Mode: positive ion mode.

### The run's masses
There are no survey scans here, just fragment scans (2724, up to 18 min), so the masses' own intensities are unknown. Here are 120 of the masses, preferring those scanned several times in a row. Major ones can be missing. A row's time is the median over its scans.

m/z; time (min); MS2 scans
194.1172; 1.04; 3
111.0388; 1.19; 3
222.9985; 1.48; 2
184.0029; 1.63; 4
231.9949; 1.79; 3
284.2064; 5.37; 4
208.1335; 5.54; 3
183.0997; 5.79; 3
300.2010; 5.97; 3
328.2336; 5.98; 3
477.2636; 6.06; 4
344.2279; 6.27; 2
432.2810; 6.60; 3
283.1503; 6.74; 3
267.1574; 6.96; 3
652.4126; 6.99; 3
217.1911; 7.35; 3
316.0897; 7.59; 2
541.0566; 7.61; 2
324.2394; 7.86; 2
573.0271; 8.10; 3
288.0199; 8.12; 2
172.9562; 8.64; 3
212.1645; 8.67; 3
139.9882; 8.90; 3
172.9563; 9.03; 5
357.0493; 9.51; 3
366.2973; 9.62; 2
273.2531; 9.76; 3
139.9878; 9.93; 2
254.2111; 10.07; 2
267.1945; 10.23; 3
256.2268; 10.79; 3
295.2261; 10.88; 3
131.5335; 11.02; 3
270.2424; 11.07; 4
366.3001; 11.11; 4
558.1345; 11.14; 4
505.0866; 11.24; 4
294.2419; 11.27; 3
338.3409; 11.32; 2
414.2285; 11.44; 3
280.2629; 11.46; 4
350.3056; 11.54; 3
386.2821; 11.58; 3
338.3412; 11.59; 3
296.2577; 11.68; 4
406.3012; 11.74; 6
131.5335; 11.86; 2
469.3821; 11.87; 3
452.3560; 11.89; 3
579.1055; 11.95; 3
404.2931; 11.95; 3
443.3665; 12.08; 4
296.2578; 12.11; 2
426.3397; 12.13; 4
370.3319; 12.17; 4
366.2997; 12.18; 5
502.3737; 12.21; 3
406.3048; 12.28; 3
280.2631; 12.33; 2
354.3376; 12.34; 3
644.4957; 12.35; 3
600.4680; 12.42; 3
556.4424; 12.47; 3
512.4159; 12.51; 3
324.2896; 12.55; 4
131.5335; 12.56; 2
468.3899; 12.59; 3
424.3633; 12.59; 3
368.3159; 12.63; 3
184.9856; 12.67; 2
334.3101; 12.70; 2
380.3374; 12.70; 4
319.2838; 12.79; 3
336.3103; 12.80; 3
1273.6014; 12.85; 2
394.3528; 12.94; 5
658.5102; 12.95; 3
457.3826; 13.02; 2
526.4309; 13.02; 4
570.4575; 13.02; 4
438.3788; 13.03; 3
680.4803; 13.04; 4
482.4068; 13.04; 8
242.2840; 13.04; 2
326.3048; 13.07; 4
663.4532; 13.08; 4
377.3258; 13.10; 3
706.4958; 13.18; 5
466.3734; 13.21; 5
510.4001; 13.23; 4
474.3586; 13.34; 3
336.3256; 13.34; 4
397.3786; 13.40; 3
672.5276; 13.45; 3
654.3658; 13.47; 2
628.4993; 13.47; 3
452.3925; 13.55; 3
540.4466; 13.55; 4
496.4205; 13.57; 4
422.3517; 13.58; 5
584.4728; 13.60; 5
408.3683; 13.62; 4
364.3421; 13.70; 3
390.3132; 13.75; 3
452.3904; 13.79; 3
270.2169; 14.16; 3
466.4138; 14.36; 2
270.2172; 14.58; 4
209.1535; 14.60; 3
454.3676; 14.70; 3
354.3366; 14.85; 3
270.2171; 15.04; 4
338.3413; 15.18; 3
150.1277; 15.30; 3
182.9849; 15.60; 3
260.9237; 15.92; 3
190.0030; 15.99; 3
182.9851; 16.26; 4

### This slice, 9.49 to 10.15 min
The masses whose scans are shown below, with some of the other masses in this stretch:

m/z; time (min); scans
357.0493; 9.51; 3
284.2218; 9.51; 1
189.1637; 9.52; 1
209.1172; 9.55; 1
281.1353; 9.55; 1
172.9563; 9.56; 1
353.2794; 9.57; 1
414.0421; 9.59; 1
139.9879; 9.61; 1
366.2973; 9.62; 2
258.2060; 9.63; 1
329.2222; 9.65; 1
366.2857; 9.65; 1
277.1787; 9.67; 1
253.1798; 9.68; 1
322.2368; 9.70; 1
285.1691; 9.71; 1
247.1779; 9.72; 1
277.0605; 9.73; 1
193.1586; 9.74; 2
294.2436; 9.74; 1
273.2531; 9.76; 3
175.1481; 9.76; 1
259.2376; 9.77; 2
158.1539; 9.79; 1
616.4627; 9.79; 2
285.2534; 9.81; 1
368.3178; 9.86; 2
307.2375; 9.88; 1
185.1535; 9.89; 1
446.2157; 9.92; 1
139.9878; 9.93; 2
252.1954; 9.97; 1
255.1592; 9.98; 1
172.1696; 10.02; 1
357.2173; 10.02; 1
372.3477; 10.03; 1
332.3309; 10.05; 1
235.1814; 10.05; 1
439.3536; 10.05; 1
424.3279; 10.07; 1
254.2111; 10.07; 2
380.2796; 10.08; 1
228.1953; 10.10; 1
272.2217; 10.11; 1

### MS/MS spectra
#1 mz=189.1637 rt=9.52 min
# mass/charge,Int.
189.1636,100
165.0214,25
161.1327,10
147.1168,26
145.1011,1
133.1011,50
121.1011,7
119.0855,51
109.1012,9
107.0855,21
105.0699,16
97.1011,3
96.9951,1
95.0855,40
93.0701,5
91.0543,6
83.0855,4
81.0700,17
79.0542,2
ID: Fragments: 133.1011 C10H13+, 119.0855 C9H11+, 95.0855 C7H11+. Composition C14H21+; not identified further. Estimated probability 1.00.

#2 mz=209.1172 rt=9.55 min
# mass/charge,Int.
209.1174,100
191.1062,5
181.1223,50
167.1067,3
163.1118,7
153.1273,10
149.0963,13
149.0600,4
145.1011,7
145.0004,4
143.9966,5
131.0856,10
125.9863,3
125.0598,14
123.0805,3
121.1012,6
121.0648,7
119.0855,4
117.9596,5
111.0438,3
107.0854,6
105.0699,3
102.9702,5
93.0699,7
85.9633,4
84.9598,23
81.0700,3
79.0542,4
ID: Peaks explained: 181.1223 C11H17O2+, 149.0963 C10H13O+, 131.0856 C10H11+, 125.0598 C7H9O2+. Composition C12H17O3+; not identified further. Estimated probability 0.99.

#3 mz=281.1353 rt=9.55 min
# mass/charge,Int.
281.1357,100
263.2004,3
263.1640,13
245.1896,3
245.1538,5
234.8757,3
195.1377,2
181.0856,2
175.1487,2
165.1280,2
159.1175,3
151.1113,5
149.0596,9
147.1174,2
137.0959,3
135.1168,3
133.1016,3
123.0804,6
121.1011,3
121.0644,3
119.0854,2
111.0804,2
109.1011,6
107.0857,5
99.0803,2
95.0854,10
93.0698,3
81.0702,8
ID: Tentative composition C13H22NaO5+. The call may need more than this one scan. Estimated probability 0.50.

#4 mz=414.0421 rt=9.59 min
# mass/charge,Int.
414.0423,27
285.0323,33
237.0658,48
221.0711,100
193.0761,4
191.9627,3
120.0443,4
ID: Tentatively N#Cc1cccc(C(=O)Nc2ccc(S(=O)(=O)Nc3ccc(Cl)nn3)cc2)c1 (C18H12ClN5O3S, [M+H]+). Estimated probability 0.65.
Ranked candidates for C18H12ClN5O3S [M+H]+:
- N#Cc1cccc(C(=O)Nc2ccc(S(=O)(=O)Nc3ccc(Cl)nn3)cc2)c1 65%
- not listed 35%

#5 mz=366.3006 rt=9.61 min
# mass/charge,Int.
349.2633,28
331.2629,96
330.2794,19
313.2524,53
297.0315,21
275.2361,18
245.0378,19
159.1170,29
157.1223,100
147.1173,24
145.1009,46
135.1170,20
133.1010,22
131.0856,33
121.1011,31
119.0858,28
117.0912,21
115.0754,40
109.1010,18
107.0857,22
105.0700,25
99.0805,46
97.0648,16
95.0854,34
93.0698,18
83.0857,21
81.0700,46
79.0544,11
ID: Fragment formulas: 331.2629 C22H35O2+, 313.2524 C22H33O+, 157.1223 C9H17O2+. Formula only (level 4): C22H39NO3, [M+H]+.

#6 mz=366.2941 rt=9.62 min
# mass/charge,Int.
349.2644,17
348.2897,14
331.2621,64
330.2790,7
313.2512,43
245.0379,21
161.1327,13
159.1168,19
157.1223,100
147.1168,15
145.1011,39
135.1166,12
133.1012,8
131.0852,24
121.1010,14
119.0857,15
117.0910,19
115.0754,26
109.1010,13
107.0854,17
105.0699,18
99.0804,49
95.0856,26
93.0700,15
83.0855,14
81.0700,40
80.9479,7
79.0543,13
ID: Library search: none. Formula: undetermined. By mass alone: 159.1168 C12H15+, 145.1011 C11H13+, 131.0852 C10H11+, 95.0856 C7H11+, 81.0700 C6H9+.

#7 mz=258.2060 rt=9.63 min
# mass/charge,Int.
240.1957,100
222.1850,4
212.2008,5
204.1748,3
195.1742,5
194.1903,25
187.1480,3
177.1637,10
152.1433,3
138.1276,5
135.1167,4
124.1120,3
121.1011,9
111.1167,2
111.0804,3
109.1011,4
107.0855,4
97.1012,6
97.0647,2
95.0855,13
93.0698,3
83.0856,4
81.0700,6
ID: Assigned ions: 240.1957 C14H26NO2+, 194.1903 C13H24N+. C14H28NO3+; most likely C14H27NO3 as [M+H]+. No structure assigned. Estimated probability 1.00. Likely class: Fatty Acyls.
Ranked candidates for C14H27NO3 [M+H]+:
- 14-amino-14-oxotetradecanoic acid, NC(=O)CCCCCCCCCCCCC(=O)O (in silico) 12%
- 14-amino-7-oxotetradecanoic acid, NCCCCCCCC(=O)CCCCCC(=O)O 6%
- not listed 82%

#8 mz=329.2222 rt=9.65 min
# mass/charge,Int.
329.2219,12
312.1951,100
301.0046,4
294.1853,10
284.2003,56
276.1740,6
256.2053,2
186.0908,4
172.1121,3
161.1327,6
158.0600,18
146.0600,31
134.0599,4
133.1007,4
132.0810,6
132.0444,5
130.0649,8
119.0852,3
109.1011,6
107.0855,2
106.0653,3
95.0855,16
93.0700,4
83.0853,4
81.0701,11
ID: Fragments: 312.1951 C20H26NO2+, 284.2003 C19H26NO+, 146.0600 C9H8NO+. Composition C20H29N2O2+; not identified further. Estimated probability 0.97.

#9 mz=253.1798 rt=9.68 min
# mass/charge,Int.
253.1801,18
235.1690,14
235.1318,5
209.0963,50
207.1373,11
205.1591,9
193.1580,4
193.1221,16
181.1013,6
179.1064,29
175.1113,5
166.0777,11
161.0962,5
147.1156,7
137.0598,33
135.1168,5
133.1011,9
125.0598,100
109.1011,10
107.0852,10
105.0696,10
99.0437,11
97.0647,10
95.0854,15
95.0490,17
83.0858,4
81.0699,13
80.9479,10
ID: Peaks explained: 179.1064 C11H15O2+, 137.0598 C8H9O2+, 125.0598 C7H9O2+. C15H25O3+; most likely C15H24O3 as [M+H]+. No structure assigned. Estimated probability 0.90.

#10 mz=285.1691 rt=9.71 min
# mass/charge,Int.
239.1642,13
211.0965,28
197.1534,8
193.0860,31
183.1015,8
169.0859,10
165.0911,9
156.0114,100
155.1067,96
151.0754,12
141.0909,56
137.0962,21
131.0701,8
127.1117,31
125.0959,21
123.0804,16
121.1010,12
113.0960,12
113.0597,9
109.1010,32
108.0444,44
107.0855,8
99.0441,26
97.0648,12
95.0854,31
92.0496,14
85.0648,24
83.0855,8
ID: Peaks explained: 155.1067 C9H15O2+, 141.0909 C8H13O2+, 109.1010 C8H13+. C15H25O5+; most likely C15H24O5 as [M+H]+. No structure assigned. Estimated probability 0.84.

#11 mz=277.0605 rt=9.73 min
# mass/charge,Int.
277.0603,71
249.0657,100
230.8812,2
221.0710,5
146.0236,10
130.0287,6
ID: Assigned ions: 249.0657 C15H9N2O2+, 221.0710 C14H9N2O+. Tentative composition C16H9N2O3+. Estimated probability 0.80.

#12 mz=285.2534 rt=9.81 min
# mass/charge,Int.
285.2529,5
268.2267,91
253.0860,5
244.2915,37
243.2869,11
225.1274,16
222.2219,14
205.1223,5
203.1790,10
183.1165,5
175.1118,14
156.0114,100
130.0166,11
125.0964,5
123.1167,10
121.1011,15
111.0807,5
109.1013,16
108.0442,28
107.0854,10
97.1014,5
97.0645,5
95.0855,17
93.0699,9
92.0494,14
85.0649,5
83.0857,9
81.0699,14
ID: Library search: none. Formula: undetermined. Neutral losses: NH3 to 268.2267. By mass alone: 123.1167 C9H15+, 121.1011 C9H13+, 109.1013 C8H13+, 95.0855 C7H11+, 81.0699 C6H9+.

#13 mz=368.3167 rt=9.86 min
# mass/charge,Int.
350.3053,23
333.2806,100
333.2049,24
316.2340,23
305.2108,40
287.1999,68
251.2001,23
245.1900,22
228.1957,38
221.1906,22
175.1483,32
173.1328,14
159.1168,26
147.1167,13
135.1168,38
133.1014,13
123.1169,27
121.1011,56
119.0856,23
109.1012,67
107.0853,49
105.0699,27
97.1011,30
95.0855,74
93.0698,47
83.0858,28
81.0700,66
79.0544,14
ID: Tentatively the lipid FA 20:1 amide of glycine (C22H41NO3, [M+H]+). Estimated probability 0.51.

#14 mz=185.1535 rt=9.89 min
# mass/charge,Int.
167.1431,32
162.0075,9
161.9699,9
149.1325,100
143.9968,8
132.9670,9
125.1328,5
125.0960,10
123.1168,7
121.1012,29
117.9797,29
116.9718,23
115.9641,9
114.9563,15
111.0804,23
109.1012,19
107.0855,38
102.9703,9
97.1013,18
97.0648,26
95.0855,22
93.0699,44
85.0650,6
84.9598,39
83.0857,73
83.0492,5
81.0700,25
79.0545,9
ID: Peaks explained: 149.1325 C11H17+, 83.0857 C6H11+. [M+H]+ of C11H20O2; probably delta-Undecalactone, CCCCCCC1CCCC(=O)O1 or a near isomer. Estimated probability 0.73.
Ranked candidates:
- delta-Undecalactone, CCCCCCC1CCCC(=O)O1 as [M+H]+ 23%
- 3S-hydroxy-undecanoic acid, CCCCCCCCC(O)CC(=O)O as [M+H-H2O]+ 5%
- gamma-Undecalactone, CCCCCCCC1CCC(=O)O1 as [M+H]+ 5%
- CCCCCCC1(C)CCC(=O)O1 as [M+H]+ 4%
- not listed 63%

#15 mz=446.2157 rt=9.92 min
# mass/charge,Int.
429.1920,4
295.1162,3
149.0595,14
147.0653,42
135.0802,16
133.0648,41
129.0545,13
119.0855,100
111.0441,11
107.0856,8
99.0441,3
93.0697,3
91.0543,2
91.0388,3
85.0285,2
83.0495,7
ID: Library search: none. Tentative formulas, best first: C24H32NO7+ 0.37. By mass alone: 119.0855 C9H11+, 111.0441 C6H7O2+, 107.0856 C8H11+, 83.0495 C5H7O+.

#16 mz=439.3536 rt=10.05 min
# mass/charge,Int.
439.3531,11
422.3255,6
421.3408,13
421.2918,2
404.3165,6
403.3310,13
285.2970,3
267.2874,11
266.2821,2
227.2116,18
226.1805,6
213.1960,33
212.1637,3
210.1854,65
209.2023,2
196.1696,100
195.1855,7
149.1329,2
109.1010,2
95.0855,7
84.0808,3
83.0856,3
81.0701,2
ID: Fragment formulas: 421.3408 C25H45N2O3+, 403.3310 C25H43N2O2+, 227.2116 C13H27N2O+, 213.1960 C12H25N2O+, 210.1854 C13H24NO+, 196.1696 C12H22NO+. Composition C25H47N2O4+; not identified further. Estimated probability 0.94.

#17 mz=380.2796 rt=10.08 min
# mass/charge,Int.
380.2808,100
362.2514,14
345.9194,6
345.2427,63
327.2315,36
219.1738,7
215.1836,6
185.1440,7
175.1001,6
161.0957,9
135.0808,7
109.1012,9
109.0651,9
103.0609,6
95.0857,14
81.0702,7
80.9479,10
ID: Assigned product ions: 345.2427 C22H33O3+, 327.2315 C22H31O2+, 95.0857 C7H11+. Composition C22H38NO4+; not identified further. Estimated probability 0.99.

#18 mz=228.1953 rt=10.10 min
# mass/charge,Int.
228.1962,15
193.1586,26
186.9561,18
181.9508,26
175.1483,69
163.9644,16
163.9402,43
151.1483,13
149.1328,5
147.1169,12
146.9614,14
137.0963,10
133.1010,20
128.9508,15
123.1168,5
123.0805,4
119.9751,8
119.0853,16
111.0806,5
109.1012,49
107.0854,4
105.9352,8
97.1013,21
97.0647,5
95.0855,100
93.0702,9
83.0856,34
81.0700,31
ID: Fragment formulas: 193.1586 C13H21O+, 175.1483 C13H19+, 109.1012 C8H13+, 95.0855 C7H11+, 83.0856 C6H11+, 81.0700 C6H9+. Composition C13H26NO2+; not identified further. Estimated probability 1.00. Likely class: Fatty Acyls.

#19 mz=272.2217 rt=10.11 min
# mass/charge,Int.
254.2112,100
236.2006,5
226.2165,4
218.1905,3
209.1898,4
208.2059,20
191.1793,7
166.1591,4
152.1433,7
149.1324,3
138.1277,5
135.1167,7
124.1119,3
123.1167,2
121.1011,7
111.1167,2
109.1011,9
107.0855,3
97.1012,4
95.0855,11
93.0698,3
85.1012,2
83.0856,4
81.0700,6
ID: Peaks explained: 254.2112 C15H28NO2+, 208.2059 C14H26N+, 109.1011 C8H13+, 95.0855 C7H11+. C15H30NO3+; most likely C15H29NO3 as [M+H]+. No structure assigned. Estimated probability 0.98.
Ranked candidates for C15H29NO3 [M+H]+:
- 15-amino-15-oxopentadecanoic acid, NC(=O)CCCCCCCCCCCCCC(=O)O (in silico) 16%
- not listed 84%

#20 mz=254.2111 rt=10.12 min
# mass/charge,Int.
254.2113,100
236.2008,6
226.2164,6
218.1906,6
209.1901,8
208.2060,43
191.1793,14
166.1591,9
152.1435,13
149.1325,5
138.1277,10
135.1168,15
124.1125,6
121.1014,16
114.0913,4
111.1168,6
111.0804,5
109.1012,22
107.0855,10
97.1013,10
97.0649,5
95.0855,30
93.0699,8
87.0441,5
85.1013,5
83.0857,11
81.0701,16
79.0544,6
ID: Appears at about the same time as scan 19, and together they fit one molecule, C15H29NO3, as [M+H]+ there and [M+H-H2O]+ here. The ion is then C15H28NO2+.

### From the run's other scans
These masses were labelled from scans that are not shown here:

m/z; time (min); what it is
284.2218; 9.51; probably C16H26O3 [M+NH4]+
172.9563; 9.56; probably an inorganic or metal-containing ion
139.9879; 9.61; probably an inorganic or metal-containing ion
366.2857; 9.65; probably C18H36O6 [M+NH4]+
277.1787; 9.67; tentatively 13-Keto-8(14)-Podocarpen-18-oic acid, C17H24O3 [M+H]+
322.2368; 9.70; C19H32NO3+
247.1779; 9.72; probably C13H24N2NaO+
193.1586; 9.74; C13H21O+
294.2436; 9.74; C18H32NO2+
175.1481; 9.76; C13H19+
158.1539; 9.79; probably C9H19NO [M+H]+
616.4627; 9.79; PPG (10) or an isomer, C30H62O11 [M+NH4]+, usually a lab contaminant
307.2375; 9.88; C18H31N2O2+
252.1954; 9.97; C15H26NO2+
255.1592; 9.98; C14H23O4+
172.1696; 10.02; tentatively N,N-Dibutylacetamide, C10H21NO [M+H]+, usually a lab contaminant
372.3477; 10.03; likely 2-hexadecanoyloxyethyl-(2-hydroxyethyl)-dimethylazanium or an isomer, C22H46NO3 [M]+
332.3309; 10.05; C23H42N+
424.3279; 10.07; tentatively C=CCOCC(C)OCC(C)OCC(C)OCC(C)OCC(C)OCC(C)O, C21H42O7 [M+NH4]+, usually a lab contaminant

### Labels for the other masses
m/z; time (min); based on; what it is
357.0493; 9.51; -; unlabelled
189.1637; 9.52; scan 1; C14H21+
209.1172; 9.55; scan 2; C12H17O3+
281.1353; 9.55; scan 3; tentatively C13H22NaO5+
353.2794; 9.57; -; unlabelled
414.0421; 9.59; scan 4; tentatively N#Cc1cccc(C(=O)Nc2ccc(S(=O)(=O)Nc3ccc(Cl)nn3)cc2)c1, C18H12ClN5O3S [M+H]+
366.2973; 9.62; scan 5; probably C22H39NO3 [M+H]+
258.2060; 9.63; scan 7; probably C14H27NO3 [M+H]+
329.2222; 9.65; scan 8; C20H29N2O2+
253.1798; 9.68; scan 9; probably C15H24O3 [M+H]+
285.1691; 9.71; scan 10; probably C15H24O5 [M+H]+
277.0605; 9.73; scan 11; tentatively C16H9N2O3+
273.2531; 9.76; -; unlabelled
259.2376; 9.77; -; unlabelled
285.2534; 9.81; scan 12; unlabelled
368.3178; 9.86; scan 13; tentatively FA 20:1 amide of glycine, C22H41NO3 [M+H]+
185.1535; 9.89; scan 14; likely delta-Undecalactone or an isomer, C11H20O2 [M+H]+
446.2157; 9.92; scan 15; unlabelled
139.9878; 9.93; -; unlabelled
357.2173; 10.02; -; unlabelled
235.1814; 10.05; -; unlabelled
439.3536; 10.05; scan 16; C25H47N2O4+
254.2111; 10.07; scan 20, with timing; probably [M+H-H2O]+ of the molecule that gives 272.2217 (C15H29NO3)
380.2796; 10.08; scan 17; C22H38NO4+
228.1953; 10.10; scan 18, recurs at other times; C13H26NO2+ (perhaps background, or a peak's tail)
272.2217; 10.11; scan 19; probably C15H29NO3 [M+H]+

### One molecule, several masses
- At 10.11 min, 2 masses probably come from one molecule, C15H29NO3: 272.2217 [M+H]+ and 254.2111 [M+H-H2O]+.